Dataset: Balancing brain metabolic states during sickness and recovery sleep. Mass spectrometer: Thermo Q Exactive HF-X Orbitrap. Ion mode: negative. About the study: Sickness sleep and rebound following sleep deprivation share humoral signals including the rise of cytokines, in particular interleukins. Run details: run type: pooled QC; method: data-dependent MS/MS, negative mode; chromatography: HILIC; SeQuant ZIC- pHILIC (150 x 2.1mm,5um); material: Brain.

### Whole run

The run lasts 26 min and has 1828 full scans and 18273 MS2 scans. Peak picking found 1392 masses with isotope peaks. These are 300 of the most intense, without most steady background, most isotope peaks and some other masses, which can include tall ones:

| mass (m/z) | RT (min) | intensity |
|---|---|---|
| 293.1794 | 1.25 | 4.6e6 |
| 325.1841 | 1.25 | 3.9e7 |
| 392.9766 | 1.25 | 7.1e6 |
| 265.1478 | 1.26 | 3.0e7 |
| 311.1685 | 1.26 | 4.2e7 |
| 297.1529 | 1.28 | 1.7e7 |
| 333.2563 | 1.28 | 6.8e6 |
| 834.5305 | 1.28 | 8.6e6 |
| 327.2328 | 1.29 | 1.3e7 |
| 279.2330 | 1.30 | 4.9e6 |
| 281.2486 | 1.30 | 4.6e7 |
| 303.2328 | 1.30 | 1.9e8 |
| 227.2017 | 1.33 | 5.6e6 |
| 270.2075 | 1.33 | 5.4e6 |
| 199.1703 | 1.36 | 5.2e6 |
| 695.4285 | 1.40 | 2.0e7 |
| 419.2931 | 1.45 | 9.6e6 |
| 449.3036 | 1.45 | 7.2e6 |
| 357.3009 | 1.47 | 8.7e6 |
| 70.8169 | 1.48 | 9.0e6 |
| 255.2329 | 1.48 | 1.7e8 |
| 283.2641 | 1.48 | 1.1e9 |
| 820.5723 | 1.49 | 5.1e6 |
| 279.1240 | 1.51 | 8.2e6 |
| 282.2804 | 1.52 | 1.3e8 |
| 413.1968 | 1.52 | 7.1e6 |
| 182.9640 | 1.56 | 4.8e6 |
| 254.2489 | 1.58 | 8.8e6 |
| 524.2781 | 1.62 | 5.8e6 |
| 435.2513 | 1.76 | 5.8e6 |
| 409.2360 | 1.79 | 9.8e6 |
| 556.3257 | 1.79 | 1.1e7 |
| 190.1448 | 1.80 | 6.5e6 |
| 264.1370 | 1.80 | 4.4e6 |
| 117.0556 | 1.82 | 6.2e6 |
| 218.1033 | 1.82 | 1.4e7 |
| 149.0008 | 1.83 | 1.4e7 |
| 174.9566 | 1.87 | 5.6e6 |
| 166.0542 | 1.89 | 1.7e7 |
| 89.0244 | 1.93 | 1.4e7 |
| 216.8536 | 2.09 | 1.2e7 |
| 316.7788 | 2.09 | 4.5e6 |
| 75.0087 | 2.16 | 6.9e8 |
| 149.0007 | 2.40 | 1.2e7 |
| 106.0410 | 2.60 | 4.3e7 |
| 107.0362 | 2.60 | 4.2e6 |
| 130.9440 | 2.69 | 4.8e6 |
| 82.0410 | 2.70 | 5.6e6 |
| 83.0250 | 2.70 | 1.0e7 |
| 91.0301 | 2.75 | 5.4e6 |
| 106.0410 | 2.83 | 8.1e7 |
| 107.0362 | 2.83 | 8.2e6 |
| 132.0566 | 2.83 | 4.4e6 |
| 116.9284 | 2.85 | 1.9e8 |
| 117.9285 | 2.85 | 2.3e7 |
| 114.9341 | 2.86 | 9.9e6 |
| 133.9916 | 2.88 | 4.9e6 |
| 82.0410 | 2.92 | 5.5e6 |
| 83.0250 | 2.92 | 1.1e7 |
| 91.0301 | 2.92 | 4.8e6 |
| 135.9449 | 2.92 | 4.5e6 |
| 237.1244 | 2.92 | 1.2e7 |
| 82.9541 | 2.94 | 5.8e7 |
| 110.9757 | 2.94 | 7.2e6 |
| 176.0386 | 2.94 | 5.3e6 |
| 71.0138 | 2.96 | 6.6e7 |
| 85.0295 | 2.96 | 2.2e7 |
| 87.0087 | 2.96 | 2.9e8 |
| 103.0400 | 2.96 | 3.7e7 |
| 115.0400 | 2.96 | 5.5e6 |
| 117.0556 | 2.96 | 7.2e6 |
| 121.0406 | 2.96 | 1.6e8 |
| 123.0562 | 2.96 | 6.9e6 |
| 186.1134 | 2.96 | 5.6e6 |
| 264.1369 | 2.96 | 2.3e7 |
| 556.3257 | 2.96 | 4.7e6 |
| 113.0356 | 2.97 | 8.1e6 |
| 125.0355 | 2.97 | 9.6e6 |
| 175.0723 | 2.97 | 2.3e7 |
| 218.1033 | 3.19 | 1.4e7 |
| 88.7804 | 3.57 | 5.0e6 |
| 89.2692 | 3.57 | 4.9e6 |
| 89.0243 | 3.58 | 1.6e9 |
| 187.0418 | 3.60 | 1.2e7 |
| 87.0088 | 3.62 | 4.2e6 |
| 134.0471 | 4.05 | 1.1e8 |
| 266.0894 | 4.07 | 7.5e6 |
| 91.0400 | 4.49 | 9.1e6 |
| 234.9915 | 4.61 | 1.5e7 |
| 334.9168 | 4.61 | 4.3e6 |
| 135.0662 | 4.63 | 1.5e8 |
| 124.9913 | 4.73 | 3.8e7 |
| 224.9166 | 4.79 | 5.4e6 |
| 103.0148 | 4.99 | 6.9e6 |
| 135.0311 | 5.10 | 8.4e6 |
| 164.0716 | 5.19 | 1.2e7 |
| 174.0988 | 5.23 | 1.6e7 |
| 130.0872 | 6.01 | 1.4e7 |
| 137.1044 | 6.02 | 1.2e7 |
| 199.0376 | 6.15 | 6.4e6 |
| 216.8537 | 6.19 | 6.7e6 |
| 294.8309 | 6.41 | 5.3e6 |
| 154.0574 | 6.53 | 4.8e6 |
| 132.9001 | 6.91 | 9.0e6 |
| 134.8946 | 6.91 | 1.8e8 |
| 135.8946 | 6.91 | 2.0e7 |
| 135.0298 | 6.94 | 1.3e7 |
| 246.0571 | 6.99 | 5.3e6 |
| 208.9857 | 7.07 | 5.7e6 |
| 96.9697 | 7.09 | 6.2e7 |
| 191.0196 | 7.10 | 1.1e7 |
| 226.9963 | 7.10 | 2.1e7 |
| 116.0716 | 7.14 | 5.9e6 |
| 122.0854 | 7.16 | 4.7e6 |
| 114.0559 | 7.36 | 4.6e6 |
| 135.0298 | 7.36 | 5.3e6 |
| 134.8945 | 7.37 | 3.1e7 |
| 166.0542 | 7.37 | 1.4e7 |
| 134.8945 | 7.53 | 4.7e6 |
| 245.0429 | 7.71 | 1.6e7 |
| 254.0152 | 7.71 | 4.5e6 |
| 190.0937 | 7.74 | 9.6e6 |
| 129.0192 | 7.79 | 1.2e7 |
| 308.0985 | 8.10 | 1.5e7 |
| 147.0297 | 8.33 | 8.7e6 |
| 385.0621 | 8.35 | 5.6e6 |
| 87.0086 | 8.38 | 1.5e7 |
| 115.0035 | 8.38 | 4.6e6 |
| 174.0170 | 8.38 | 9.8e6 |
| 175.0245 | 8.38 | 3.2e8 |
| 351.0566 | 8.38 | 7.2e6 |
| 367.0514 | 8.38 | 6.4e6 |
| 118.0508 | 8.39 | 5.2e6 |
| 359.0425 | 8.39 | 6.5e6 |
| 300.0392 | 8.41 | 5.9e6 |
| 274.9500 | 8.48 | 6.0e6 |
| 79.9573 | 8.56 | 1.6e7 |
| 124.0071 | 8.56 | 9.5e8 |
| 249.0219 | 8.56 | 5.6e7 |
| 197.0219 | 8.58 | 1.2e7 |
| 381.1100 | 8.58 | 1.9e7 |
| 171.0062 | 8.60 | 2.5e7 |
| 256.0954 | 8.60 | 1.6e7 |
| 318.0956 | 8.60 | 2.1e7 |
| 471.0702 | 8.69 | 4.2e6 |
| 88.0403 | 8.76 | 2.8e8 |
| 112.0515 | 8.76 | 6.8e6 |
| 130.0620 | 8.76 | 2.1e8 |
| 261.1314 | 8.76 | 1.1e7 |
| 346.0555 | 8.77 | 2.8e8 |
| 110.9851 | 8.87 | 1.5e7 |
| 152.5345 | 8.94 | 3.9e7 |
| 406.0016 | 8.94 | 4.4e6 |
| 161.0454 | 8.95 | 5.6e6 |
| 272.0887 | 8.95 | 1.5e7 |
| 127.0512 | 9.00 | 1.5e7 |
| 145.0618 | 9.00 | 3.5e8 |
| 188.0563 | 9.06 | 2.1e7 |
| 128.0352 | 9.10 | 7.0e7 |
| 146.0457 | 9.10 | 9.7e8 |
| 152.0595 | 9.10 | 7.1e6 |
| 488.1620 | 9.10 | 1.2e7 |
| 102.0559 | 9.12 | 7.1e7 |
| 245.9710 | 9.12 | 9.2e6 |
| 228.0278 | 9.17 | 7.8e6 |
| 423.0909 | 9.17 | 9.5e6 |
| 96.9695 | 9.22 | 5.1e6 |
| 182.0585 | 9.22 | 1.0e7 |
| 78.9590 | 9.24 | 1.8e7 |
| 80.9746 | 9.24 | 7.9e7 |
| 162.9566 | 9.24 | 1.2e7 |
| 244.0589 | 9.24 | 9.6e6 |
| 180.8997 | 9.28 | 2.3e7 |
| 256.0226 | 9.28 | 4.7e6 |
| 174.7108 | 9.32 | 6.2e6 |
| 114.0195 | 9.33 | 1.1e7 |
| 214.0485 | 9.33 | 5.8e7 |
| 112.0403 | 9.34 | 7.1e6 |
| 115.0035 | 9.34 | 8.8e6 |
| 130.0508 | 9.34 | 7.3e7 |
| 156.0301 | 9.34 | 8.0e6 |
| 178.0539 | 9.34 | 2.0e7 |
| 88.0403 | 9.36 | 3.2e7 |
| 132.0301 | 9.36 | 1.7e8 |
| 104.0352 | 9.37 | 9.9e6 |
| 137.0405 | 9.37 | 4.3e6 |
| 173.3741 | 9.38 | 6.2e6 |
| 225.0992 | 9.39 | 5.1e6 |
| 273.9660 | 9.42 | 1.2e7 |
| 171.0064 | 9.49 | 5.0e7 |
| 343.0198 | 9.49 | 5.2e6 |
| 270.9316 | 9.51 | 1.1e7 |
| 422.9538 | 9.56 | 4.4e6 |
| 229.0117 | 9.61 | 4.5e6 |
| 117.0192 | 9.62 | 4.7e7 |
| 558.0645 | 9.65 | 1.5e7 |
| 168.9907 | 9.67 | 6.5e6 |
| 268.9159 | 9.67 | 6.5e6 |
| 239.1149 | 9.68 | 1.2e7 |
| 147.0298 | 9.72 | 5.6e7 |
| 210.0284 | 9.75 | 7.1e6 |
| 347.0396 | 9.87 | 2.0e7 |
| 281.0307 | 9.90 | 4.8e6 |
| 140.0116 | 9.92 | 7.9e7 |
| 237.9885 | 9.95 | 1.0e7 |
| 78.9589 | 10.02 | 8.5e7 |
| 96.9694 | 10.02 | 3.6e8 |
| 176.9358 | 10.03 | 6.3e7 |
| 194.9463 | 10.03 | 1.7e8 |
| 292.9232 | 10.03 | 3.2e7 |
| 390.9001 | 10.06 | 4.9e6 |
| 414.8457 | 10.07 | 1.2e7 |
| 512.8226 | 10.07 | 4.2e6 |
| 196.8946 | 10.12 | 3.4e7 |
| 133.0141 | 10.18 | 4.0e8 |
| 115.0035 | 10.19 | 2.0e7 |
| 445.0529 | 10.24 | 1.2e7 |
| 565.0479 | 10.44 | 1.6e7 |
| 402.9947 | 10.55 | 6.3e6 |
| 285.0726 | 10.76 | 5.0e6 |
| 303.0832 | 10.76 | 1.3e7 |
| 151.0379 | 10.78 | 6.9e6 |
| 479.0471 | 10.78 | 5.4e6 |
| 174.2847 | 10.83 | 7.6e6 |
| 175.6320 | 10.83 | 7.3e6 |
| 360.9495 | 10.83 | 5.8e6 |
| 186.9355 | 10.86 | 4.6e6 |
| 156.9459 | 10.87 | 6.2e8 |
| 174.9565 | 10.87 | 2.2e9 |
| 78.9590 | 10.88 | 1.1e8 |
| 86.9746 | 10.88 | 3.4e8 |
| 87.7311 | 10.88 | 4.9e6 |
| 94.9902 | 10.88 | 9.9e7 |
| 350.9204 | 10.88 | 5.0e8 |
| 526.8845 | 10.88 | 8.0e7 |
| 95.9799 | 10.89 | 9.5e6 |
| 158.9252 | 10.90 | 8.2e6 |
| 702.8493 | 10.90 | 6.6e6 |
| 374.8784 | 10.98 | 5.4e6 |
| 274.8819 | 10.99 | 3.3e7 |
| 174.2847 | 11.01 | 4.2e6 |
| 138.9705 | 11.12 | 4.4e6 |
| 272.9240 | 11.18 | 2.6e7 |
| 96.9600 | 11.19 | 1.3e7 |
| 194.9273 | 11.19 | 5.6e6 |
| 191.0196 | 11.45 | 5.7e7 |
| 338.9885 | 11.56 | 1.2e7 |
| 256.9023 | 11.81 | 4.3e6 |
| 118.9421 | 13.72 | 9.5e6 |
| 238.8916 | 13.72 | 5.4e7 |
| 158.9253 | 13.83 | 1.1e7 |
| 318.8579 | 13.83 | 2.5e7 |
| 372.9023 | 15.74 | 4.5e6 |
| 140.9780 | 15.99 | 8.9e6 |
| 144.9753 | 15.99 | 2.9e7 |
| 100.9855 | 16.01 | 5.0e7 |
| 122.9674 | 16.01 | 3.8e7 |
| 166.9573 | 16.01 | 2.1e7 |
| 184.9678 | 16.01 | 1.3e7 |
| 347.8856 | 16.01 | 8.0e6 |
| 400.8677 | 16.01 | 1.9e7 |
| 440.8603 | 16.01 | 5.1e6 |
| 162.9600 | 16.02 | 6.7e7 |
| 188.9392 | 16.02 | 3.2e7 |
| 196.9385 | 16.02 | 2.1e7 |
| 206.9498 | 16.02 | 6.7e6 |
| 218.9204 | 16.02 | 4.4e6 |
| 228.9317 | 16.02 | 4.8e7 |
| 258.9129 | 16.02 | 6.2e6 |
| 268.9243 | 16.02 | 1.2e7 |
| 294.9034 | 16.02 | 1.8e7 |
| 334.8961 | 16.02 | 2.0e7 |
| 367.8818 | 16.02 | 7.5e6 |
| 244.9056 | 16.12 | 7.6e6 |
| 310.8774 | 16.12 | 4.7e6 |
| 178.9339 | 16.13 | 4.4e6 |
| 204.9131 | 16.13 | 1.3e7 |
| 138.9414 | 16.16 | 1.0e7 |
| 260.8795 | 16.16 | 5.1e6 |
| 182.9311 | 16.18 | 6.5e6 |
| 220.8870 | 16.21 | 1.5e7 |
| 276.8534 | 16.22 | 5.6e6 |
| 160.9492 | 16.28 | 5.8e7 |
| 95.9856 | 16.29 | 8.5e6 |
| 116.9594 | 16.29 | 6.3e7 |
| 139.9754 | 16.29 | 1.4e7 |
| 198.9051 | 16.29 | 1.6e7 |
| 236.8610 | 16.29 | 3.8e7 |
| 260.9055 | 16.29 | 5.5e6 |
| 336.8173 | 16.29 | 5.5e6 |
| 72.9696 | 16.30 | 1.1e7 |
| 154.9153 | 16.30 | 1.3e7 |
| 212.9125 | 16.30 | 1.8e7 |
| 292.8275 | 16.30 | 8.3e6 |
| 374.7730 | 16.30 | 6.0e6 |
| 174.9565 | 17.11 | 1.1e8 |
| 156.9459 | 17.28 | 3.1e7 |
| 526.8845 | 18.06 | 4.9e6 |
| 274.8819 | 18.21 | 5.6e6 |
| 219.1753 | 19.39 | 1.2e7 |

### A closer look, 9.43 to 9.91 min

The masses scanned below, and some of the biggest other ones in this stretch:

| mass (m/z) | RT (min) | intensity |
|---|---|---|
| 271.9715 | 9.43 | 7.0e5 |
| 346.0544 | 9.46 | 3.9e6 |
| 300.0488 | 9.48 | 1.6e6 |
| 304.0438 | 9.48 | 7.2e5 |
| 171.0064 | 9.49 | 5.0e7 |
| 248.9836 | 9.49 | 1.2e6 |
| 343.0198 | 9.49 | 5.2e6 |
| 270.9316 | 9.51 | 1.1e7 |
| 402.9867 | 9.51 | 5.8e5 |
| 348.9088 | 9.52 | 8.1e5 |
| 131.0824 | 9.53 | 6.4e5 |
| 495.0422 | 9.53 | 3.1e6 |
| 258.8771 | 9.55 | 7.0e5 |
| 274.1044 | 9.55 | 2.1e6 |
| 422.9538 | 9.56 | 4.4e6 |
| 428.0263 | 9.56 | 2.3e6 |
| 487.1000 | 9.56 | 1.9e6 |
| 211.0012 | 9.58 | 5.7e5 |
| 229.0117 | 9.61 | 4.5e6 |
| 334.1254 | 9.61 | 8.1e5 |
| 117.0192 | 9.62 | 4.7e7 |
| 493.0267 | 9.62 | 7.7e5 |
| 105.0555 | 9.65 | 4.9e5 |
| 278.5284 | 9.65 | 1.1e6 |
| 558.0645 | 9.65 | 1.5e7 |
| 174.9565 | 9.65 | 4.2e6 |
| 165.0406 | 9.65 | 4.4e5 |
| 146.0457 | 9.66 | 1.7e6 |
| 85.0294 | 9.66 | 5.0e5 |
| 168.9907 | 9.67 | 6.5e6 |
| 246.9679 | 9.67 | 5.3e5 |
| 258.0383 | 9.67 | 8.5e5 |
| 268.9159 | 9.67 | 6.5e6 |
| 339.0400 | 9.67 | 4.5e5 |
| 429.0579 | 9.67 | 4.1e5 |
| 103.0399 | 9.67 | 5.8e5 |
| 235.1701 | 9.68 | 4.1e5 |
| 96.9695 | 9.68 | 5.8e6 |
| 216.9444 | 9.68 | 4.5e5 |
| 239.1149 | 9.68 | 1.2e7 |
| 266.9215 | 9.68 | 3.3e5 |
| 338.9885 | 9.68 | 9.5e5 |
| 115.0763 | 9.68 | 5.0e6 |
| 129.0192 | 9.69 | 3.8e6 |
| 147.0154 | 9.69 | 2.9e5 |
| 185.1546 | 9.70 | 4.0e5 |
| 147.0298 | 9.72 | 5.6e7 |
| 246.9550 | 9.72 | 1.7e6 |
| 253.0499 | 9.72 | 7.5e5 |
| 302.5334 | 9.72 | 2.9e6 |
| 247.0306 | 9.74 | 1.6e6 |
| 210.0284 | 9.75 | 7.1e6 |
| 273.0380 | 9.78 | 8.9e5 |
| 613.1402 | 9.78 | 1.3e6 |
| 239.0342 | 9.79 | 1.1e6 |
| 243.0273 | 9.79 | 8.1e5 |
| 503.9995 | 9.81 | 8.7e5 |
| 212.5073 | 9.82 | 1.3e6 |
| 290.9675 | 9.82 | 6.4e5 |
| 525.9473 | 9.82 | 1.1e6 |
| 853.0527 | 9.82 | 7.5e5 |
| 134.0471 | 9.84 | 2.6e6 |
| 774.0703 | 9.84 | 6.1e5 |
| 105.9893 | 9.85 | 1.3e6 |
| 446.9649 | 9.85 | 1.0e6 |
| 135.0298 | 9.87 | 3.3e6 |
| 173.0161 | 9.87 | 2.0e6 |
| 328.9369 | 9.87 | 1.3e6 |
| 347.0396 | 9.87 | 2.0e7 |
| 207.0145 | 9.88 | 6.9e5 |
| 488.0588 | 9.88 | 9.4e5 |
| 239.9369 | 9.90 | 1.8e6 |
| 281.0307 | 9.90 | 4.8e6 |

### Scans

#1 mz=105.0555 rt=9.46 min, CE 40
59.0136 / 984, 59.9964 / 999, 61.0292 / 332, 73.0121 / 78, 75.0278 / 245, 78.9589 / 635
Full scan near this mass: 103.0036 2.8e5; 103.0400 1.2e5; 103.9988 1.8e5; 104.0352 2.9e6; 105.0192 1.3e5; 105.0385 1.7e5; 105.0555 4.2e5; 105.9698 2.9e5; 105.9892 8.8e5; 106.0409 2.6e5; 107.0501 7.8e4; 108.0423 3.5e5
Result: Ion formula probably C4H9O3-. The call may need more than this one scan. Some main peaks are unassigned, so the spectrum may be mixed.

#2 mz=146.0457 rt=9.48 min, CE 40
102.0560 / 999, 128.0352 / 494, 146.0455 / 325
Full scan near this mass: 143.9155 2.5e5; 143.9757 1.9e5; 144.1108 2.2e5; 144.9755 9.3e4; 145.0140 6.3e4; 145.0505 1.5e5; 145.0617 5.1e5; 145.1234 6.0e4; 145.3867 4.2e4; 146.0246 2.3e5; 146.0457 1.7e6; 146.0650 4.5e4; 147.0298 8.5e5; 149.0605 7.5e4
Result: Tentatively glutamic acid, NC(CCC(=O)O)C(=O)O (C5H9NO4, [M-H]-).
Peaks: m/z 102.0560 C4H8NO2- (loss of CO2) | m/z 128.0352 C5H6NO3- (loss of H2O) | m/z 146.0455 C5H8NO4- precursor
Possible structures for C5H9NO4 [M-H]- (probability): glutamic acid, NC(CCC(=O)O)C(=O)O 0.64 | none of these 0.36

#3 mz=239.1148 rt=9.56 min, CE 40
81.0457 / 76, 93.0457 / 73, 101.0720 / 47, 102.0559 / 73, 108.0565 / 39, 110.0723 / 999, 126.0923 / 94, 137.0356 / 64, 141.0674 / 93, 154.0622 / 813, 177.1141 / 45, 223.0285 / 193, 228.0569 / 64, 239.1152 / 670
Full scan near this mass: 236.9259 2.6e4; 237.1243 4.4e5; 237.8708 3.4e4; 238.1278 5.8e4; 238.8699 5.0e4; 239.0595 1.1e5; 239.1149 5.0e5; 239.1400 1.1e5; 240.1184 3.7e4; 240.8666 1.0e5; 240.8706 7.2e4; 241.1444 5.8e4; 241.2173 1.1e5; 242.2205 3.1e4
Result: Ion formula C10H15N4O3-; adduct and structure open.
Peaks: m/z 81.0457 C4H5N2- | m/z 93.0457 C5H5N2- | m/z 101.0720 C4H9N2O- | m/z 102.0559 C4H8NO2- | m/z 110.0723 C5H8N3- | m/z 126.0923 C7H12NO- | m/z 137.0356 C6H5N2O2- | m/z 141.0674 C6H9N2O2- (loss of C4H6N2O) | m/z 154.0622 C6H8N3O2- (loss of C4H7NO) | m/z 177.1141 C9H13N4- (loss of CH2O3) | m/z 239.1152 C10H15N4O3- precursor

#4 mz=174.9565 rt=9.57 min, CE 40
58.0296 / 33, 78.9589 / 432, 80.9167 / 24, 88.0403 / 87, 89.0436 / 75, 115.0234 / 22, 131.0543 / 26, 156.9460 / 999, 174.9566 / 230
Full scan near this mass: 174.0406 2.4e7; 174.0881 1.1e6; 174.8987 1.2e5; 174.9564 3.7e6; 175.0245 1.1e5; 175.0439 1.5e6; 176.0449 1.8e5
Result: Ion formula CH5O6P2-; adduct and structure open. Possibly formed in the source.
Peaks: m/z 78.9589 O3P- (loss of CH5O3P) | m/z 156.9460 CH3O5P2- (loss of H2O) | m/z 174.9566 CH5O6P2- precursor

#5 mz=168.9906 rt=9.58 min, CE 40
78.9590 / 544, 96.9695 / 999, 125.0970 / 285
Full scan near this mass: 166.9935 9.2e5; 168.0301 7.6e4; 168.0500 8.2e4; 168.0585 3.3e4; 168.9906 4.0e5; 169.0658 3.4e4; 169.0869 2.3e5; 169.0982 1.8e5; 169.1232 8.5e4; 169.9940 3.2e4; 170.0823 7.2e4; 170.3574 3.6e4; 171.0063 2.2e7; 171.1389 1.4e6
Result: Ion formula C3H6O6P-; adduct and structure open.
Peaks: m/z 78.9590 O3P- (loss of C3H6O3) | m/z 96.9695 H2O4P- (loss of C3H4O2)

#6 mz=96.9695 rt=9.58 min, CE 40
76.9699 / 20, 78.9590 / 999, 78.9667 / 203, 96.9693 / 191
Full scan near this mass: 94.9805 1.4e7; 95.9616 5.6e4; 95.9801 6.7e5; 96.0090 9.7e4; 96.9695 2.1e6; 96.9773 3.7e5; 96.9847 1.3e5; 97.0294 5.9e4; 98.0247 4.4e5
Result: Ion formula H2O4P-; adduct and structure open. Possibly formed in the source.
Peaks: m/z 78.9590 O3P- (loss of H2O) | m/z 96.9693 H2O4P- precursor

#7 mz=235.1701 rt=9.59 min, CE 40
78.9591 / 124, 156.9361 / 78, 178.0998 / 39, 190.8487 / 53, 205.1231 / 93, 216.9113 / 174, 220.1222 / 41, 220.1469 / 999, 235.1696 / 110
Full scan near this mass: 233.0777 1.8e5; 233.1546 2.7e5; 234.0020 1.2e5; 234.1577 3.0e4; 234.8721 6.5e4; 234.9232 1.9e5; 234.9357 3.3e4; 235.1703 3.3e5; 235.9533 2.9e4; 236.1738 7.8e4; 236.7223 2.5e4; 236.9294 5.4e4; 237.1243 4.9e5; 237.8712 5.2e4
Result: Likely formula C15H24O2 ([M-H]-, ion C15H23O2-). A better scan would help confirm this.
Peaks: m/z 205.1231 C13H17O2- (loss of C2H6) | m/z 220.1469 C14H20O2-• | m/z 235.1696 C15H23O2- precursor
Possible structures for C15H24O2 [M-H]- (probability): 2,6-di-tert-butyl-4-methoxyphenol, COc1cc(C(C)(C)C)c(O)c(C(C)(C)C)c1 0.06 | 2,5-Di-tert-butyl-4-methoxyphenol, COc1cc(C(C)(C)C)c(O)cc1C(C)(C)C 0.06 | 2,3-dibutyl-4-methoxyphenol, CCCCc1c(O)ccc(OC)c1CCCC 0.04 | 2,5-dibutyl-4-methoxyphenol, CCCCc1cc(OC)c(CCCC)cc1O 0.03 | none of these 0.81

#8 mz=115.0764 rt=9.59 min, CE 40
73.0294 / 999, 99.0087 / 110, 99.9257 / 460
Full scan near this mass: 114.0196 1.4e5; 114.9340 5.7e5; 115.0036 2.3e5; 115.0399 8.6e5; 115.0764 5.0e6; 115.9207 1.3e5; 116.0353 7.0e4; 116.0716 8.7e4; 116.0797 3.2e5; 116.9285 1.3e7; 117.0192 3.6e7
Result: Ion formula C6H11O2-; adduct and structure open.
Peaks: m/z 73.0294 C3H5O2- (loss of C3H6)

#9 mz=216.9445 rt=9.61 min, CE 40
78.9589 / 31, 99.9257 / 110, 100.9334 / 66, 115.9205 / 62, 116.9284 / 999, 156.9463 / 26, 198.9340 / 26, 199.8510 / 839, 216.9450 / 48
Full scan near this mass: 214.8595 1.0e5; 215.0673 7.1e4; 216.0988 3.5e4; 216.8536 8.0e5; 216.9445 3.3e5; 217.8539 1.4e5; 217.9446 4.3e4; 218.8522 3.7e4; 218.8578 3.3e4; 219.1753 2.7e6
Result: Likely inorganic or metal-containing ion. The spectrum may be mixed.

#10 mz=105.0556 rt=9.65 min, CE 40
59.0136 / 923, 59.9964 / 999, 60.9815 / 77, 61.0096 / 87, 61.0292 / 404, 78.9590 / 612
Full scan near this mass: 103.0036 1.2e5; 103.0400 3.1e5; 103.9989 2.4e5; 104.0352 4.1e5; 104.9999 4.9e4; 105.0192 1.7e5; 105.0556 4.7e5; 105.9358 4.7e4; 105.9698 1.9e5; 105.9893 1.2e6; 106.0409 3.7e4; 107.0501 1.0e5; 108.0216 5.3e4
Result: Ion formula C4H9O3-; adduct and structure open. Some main peaks are unassigned, so the spectrum may be mixed.

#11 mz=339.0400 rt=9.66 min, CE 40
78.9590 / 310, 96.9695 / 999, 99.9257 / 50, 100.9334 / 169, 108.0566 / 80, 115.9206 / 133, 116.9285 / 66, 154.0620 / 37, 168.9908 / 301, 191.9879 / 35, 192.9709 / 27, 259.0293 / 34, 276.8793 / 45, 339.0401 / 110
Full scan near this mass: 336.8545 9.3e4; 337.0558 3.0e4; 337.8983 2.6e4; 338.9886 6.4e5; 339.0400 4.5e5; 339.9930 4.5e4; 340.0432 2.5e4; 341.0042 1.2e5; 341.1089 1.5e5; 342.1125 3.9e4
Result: Likely inorganic or metal-containing ion. The spectrum may be mixed.

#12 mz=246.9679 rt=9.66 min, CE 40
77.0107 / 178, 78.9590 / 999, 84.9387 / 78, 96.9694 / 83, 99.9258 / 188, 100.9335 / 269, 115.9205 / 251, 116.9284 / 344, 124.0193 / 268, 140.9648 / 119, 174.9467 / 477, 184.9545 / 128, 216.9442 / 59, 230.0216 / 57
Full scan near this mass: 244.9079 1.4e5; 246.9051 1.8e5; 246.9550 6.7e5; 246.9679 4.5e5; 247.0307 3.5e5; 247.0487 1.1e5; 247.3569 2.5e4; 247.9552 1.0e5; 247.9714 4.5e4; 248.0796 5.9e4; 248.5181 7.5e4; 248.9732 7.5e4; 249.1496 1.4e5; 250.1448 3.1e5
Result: Likely inorganic or metal-containing ion. The spectrum may be mixed.

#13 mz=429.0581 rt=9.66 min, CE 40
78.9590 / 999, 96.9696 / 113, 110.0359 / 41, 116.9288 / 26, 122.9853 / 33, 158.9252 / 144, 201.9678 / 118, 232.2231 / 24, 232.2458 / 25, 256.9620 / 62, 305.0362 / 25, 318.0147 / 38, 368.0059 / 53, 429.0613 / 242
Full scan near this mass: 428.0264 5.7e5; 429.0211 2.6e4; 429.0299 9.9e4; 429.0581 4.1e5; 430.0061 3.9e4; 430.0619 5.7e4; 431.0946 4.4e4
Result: [M-H]- of C11H20N4O10P2; a weak lead is NCCOP(=O)(O)OP(=O)(O)OCC1OC(n2ccc(N)nc2=O)CC1O or something close to it.
Peaks: m/z 78.9590 O3P- | m/z 96.9696 H2O4P- | m/z 110.0359 C4H4N3O- | m/z 201.9678 C2H6NO6P2- | m/z 256.9620 C5H7O8P2- | m/z 368.0059 C9H12N3O9P2- (loss of C2H7NO) | m/z 429.0613 C11H19N4O10P2- precursor
Possible structures for C11H20N4O10P2 [M-H]- (probability): NCCOP(=O)(O)OP(=O)(O)OCC1OC(n2ccc(N)nc2=O)CC1O 0.39 | NCCOP(=O)(O)OP(=O)(O)OCC1CC(O)C(n2ccc(N)nc2=O)O1 (in silico) 0.03 | none of these 0.58

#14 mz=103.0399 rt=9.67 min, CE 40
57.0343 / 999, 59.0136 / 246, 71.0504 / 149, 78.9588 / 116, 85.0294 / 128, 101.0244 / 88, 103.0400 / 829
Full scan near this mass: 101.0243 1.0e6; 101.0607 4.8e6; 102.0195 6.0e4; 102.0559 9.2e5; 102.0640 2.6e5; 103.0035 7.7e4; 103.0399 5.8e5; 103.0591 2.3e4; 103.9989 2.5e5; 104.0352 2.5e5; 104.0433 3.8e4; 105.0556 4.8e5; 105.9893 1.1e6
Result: Ion formula C4H7O3-; adduct and structure open.
Peaks: m/z 57.0343 C3H5O- (loss of CH2O2) | m/z 59.0136 C2H3O2- (loss of C2H4O) | m/z 85.0294 C4H5O2- (loss of H2O) | m/z 103.0400 C4H7O3- precursor

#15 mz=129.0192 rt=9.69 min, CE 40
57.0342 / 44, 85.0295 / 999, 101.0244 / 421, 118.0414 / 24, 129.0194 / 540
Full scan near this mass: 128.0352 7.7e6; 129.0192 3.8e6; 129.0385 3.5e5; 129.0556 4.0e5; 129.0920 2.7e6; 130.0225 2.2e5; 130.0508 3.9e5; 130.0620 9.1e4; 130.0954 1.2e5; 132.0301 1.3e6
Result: Ion formula C5H5O4-; adduct and structure open.
Peaks: m/z 57.0342 C3H5O- (loss of C2O3) | m/z 85.0295 C4H5O2- (loss of CO2) | m/z 101.0244 C4H5O3- (loss of CO) | m/z 129.0194 C5H5O4- precursor

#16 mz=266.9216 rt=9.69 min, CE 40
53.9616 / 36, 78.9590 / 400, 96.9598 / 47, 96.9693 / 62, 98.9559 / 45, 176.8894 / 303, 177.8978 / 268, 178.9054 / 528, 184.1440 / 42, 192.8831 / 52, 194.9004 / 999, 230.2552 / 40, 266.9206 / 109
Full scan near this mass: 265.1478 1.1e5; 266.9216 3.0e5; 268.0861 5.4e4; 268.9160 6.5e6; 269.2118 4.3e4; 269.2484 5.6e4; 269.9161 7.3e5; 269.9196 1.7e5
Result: Likely inorganic or metal-containing ion.

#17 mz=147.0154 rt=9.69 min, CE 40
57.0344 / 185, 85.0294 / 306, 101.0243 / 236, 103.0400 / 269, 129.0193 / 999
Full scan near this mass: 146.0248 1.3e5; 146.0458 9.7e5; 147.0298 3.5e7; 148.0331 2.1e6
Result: Not annotated. The spectrum may be mixed.

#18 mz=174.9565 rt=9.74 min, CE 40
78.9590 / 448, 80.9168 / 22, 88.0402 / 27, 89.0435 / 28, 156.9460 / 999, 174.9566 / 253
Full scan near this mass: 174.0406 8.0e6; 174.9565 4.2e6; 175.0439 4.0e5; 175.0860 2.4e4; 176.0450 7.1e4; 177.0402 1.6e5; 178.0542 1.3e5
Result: [M-H]- of CH6O6P2; a weak lead is Medronic acid, O=P(O)(O)CP(=O)(O)O or something close to it. Likely class: Organic phosphonic acids and derivatives.
Peaks: m/z 78.9590 O3P- (loss of CH5O3P) | m/z 156.9460 CH3O5P2- (loss of H2O) | m/z 174.9566 CH5O6P2- precursor
Possible structures for CH6O6P2 [M-H]- (probability): Medronic acid, O=P(O)(O)CP(=O)(O)O 0.46 | [hydroxy(hydroxymethyl)phosphoryl]phosphonic acid, O=P(O)(O)P(=O)(O)CO 0.05 | none of these 0.49

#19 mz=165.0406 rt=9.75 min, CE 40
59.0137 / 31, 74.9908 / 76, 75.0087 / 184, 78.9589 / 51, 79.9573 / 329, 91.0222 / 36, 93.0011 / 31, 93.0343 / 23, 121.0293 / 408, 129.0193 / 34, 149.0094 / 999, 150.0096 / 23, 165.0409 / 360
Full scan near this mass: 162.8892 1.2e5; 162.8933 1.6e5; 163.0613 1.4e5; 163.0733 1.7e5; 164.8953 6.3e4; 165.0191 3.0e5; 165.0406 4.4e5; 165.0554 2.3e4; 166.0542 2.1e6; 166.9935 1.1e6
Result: Ion formula probably C5H9O6-. This ion alone may not settle the call.
Peaks: m/z 75.0087 C2H3O3- (loss of C3H6O3) | m/z 149.0094 C4H5O6- (loss of CH4) | m/z 165.0409 C5H9O6- precursor

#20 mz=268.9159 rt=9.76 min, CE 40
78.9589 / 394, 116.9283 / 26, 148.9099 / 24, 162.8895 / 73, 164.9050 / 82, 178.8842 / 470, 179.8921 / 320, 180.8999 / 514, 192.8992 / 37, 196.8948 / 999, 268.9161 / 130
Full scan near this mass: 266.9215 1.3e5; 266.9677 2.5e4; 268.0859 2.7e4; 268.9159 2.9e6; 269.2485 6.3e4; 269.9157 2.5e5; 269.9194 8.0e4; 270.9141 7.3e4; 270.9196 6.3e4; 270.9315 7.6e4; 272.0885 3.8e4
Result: Likely inorganic or metal-containing ion.

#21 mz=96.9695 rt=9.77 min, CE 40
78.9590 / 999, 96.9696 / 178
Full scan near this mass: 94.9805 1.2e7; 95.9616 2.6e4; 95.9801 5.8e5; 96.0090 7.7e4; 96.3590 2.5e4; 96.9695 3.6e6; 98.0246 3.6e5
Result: Ion formula H2O4P-; adduct and structure open. Possibly formed in the source.
Peaks: m/z 78.9590 O3P- (loss of H2O) | m/z 96.9696 H2O4P- precursor

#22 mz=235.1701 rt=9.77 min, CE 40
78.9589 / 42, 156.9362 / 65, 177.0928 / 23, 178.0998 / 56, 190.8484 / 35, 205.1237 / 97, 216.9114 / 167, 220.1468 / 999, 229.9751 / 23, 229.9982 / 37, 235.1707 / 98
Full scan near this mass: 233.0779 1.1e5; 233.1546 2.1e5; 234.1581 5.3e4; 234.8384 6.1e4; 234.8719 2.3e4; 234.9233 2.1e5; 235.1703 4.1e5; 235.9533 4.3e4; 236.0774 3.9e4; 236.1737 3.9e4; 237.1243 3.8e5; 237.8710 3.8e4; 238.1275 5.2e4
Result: Likely formula C15H24O2 ([M-H]-, ion C15H23O2-).
Peaks: m/z 205.1237 C13H17O2- (loss of C2H6) | m/z 220.1468 C14H20O2-• | m/z 235.1707 C15H23O2- precursor
Possible structures for C15H24O2 [M-H]- (probability): 2,6-di-tert-butyl-4-methoxyphenol, COc1cc(C(C)(C)C)c(O)c(C(C)(C)C)c1 0.30 | 2,5-Di-tert-butyl-4-methoxyphenol, COc1cc(C(C)(C)C)c(O)cc1C(C)(C)C 0.16 | none of these 0.54

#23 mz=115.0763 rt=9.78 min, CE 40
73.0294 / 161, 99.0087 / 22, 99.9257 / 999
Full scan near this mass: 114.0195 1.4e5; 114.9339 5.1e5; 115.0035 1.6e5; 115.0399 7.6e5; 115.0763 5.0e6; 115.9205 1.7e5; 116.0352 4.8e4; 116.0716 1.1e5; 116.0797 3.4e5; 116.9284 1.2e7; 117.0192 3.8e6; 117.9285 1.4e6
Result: Ion formula C6H11O2-; adduct and structure open. Some main peaks are unassigned, so the spectrum may be mixed.

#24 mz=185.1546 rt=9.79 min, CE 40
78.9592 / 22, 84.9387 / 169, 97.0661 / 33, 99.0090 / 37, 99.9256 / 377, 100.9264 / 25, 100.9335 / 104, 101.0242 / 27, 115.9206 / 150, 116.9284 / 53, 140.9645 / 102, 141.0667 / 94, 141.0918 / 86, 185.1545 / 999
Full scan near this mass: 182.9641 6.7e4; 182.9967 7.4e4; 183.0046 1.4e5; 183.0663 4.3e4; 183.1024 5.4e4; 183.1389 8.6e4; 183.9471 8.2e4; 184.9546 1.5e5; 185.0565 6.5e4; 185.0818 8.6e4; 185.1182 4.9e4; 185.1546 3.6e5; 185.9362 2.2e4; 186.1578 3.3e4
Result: Ion formula probably C11H21O2-.

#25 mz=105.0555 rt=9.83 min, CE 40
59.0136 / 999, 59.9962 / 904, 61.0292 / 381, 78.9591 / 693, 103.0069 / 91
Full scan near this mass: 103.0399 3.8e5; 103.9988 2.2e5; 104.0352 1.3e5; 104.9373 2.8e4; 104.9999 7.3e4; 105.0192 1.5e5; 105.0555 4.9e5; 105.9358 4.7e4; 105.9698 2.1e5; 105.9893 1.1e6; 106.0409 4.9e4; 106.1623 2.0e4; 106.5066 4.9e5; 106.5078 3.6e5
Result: [M-H]- of C4H10O3; a weak lead is Diethylene glycol, OCCOCCO or something close to it. Some main peaks are unassigned, so the spectrum may be mixed.

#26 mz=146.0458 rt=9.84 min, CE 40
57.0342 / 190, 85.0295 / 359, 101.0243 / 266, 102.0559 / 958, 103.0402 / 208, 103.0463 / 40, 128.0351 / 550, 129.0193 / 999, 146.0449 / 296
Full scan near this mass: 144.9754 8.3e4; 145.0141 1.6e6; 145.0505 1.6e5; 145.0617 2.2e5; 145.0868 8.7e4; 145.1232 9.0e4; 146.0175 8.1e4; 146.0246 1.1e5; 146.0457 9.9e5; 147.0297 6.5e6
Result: Ion formula C5H8NO4-; adduct and structure open.
Peaks: m/z 57.0342 C3H5O- (loss of C2H3NO3) | m/z 85.0295 C4H5O2- (loss of CH3NO2) | m/z 101.0243 C4H5O3- (loss of CH3NO) | m/z 102.0559 C4H8NO2- (loss of CO2) | m/z 103.0402 C4H7O3- (loss of HNCO) | m/z 128.0351 C5H6NO3- (loss of H2O) | m/z 129.0193 C5H5O4- (loss of NH3) | m/z 146.0449 C5H8NO4- precursor

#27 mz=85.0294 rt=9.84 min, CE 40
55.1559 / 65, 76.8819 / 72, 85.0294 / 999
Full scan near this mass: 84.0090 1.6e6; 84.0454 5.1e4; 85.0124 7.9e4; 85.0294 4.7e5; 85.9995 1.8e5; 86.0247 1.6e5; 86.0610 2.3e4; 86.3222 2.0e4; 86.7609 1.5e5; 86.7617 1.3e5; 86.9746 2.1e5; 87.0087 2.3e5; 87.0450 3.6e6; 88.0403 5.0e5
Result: Ion formula C4H5O2-; adduct and structure open. A better scan would help confirm this.

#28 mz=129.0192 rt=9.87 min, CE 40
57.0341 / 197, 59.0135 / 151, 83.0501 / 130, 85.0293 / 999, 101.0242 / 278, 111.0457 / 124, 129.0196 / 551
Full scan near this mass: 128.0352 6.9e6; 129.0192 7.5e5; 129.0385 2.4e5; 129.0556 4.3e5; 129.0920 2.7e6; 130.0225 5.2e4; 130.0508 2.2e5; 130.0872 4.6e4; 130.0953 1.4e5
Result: Ion formula C5H5O4-; adduct and structure open.
Peaks: m/z 57.0341 C3H5O- (loss of C2O3) | m/z 59.0135 C2H3O2- (loss of C3H2O2) | m/z 85.0293 C4H5O2- (loss of CO2) | m/z 101.0242 C4H5O3- (loss of CO) | m/z 129.0196 C5H5O4- precursor

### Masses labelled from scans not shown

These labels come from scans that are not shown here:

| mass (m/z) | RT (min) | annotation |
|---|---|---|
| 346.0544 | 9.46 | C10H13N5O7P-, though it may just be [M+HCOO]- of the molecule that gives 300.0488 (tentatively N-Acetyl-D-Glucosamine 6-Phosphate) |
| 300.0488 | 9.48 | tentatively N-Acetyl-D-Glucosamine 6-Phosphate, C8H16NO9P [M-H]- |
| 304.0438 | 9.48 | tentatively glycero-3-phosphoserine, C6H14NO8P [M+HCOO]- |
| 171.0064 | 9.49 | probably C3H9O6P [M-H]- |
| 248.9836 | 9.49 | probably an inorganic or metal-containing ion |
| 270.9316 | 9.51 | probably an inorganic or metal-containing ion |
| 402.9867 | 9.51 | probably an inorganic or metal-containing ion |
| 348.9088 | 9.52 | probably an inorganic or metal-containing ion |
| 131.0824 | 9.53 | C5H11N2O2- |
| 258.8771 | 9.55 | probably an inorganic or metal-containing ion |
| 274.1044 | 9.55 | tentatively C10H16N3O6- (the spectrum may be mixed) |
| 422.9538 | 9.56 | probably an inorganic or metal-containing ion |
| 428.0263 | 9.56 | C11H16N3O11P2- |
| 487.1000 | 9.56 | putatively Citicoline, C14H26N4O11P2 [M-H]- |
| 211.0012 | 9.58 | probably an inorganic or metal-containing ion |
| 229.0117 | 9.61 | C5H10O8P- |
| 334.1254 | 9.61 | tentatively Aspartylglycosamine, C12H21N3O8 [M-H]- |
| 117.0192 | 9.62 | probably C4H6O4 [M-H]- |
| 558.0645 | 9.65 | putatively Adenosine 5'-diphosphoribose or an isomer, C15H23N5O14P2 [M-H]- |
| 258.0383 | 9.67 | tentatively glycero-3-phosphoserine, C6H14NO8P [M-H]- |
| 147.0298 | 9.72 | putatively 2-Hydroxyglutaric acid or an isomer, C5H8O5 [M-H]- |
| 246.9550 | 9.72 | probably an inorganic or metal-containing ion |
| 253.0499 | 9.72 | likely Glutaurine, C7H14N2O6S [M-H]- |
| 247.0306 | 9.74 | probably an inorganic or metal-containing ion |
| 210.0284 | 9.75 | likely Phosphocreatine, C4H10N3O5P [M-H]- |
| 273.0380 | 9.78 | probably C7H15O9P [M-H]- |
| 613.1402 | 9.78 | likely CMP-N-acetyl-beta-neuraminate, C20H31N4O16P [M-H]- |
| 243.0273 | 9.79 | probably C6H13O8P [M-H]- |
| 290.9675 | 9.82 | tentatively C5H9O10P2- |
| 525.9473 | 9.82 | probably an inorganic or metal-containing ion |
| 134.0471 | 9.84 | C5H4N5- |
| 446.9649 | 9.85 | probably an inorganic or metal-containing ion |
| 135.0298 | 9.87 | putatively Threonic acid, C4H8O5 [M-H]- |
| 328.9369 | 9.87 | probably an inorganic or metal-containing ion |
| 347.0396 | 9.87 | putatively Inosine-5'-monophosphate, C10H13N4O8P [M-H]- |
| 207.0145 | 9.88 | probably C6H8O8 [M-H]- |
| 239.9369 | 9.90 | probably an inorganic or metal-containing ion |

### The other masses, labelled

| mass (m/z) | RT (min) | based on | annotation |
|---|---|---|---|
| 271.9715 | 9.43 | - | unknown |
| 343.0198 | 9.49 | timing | probably [2M-H]- of the molecule that gives 171.0064 (C3H9O6P) |
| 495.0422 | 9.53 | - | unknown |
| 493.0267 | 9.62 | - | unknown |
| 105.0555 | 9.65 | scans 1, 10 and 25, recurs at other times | tentatively Diethylene glycol or an isomer, C4H10O3 [M-H]- (the spectrum may be mixed), usually a lab contaminant (perhaps background, or a peak's tail) |
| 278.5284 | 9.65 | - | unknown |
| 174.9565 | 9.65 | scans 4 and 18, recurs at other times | tentatively Medronic acid or an isomer, CH6O6P2 [M-H]- (perhaps background, or a peak's tail) |
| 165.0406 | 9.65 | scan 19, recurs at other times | tentatively C5H9O6- (perhaps background, or a peak's tail) |
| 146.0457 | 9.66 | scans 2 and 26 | tentatively glutamic acid, C5H9NO4 [M-H]- |
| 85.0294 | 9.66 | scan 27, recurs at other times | probably C4H5O2- (perhaps background, or a peak's tail) |
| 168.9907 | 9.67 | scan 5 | C3H6O6P- |
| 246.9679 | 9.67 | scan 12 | probably an inorganic or metal-containing ion |
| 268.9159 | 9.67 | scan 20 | probably an inorganic or metal-containing ion |
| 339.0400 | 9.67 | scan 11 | probably an inorganic or metal-containing ion |
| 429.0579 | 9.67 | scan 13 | tentatively NCCOP(=O)(O)OP(=O)(O)OCC1OC(n2ccc(N)nc2=O)CC1O or an isomer, C11H20N4O10P2 [M-H]- |
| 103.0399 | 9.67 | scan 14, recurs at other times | C4H7O3- (perhaps background, or a peak's tail) |
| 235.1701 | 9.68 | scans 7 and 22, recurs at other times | probably C15H24O2 [M-H]- (perhaps background, or a peak's tail) |
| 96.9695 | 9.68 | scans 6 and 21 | probably H2O4P- |
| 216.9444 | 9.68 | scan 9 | probably an inorganic or metal-containing ion |
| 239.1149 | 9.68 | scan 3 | C10H15N4O3- |
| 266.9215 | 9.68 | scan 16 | probably an inorganic or metal-containing ion |
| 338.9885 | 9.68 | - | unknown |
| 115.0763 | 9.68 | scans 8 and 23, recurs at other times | C6H11O2- (perhaps background, or a peak's tail) |
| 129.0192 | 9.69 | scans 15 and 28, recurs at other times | C5H5O4- (perhaps background, or a peak's tail) |
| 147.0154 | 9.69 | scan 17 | unknown |
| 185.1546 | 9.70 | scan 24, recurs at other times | tentatively C11H21O2- (perhaps background, or a peak's tail) |
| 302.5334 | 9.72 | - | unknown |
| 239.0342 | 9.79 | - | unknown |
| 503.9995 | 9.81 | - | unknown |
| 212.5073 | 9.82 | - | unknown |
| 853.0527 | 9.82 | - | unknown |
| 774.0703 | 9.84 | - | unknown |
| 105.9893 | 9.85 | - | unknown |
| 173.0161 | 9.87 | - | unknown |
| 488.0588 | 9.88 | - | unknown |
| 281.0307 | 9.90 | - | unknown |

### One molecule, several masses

- At 9.49 min, 2 masses probably come from one molecule, C3H9O6P: 171.0064 [M-H]- and 343.0198 [2M-H]-.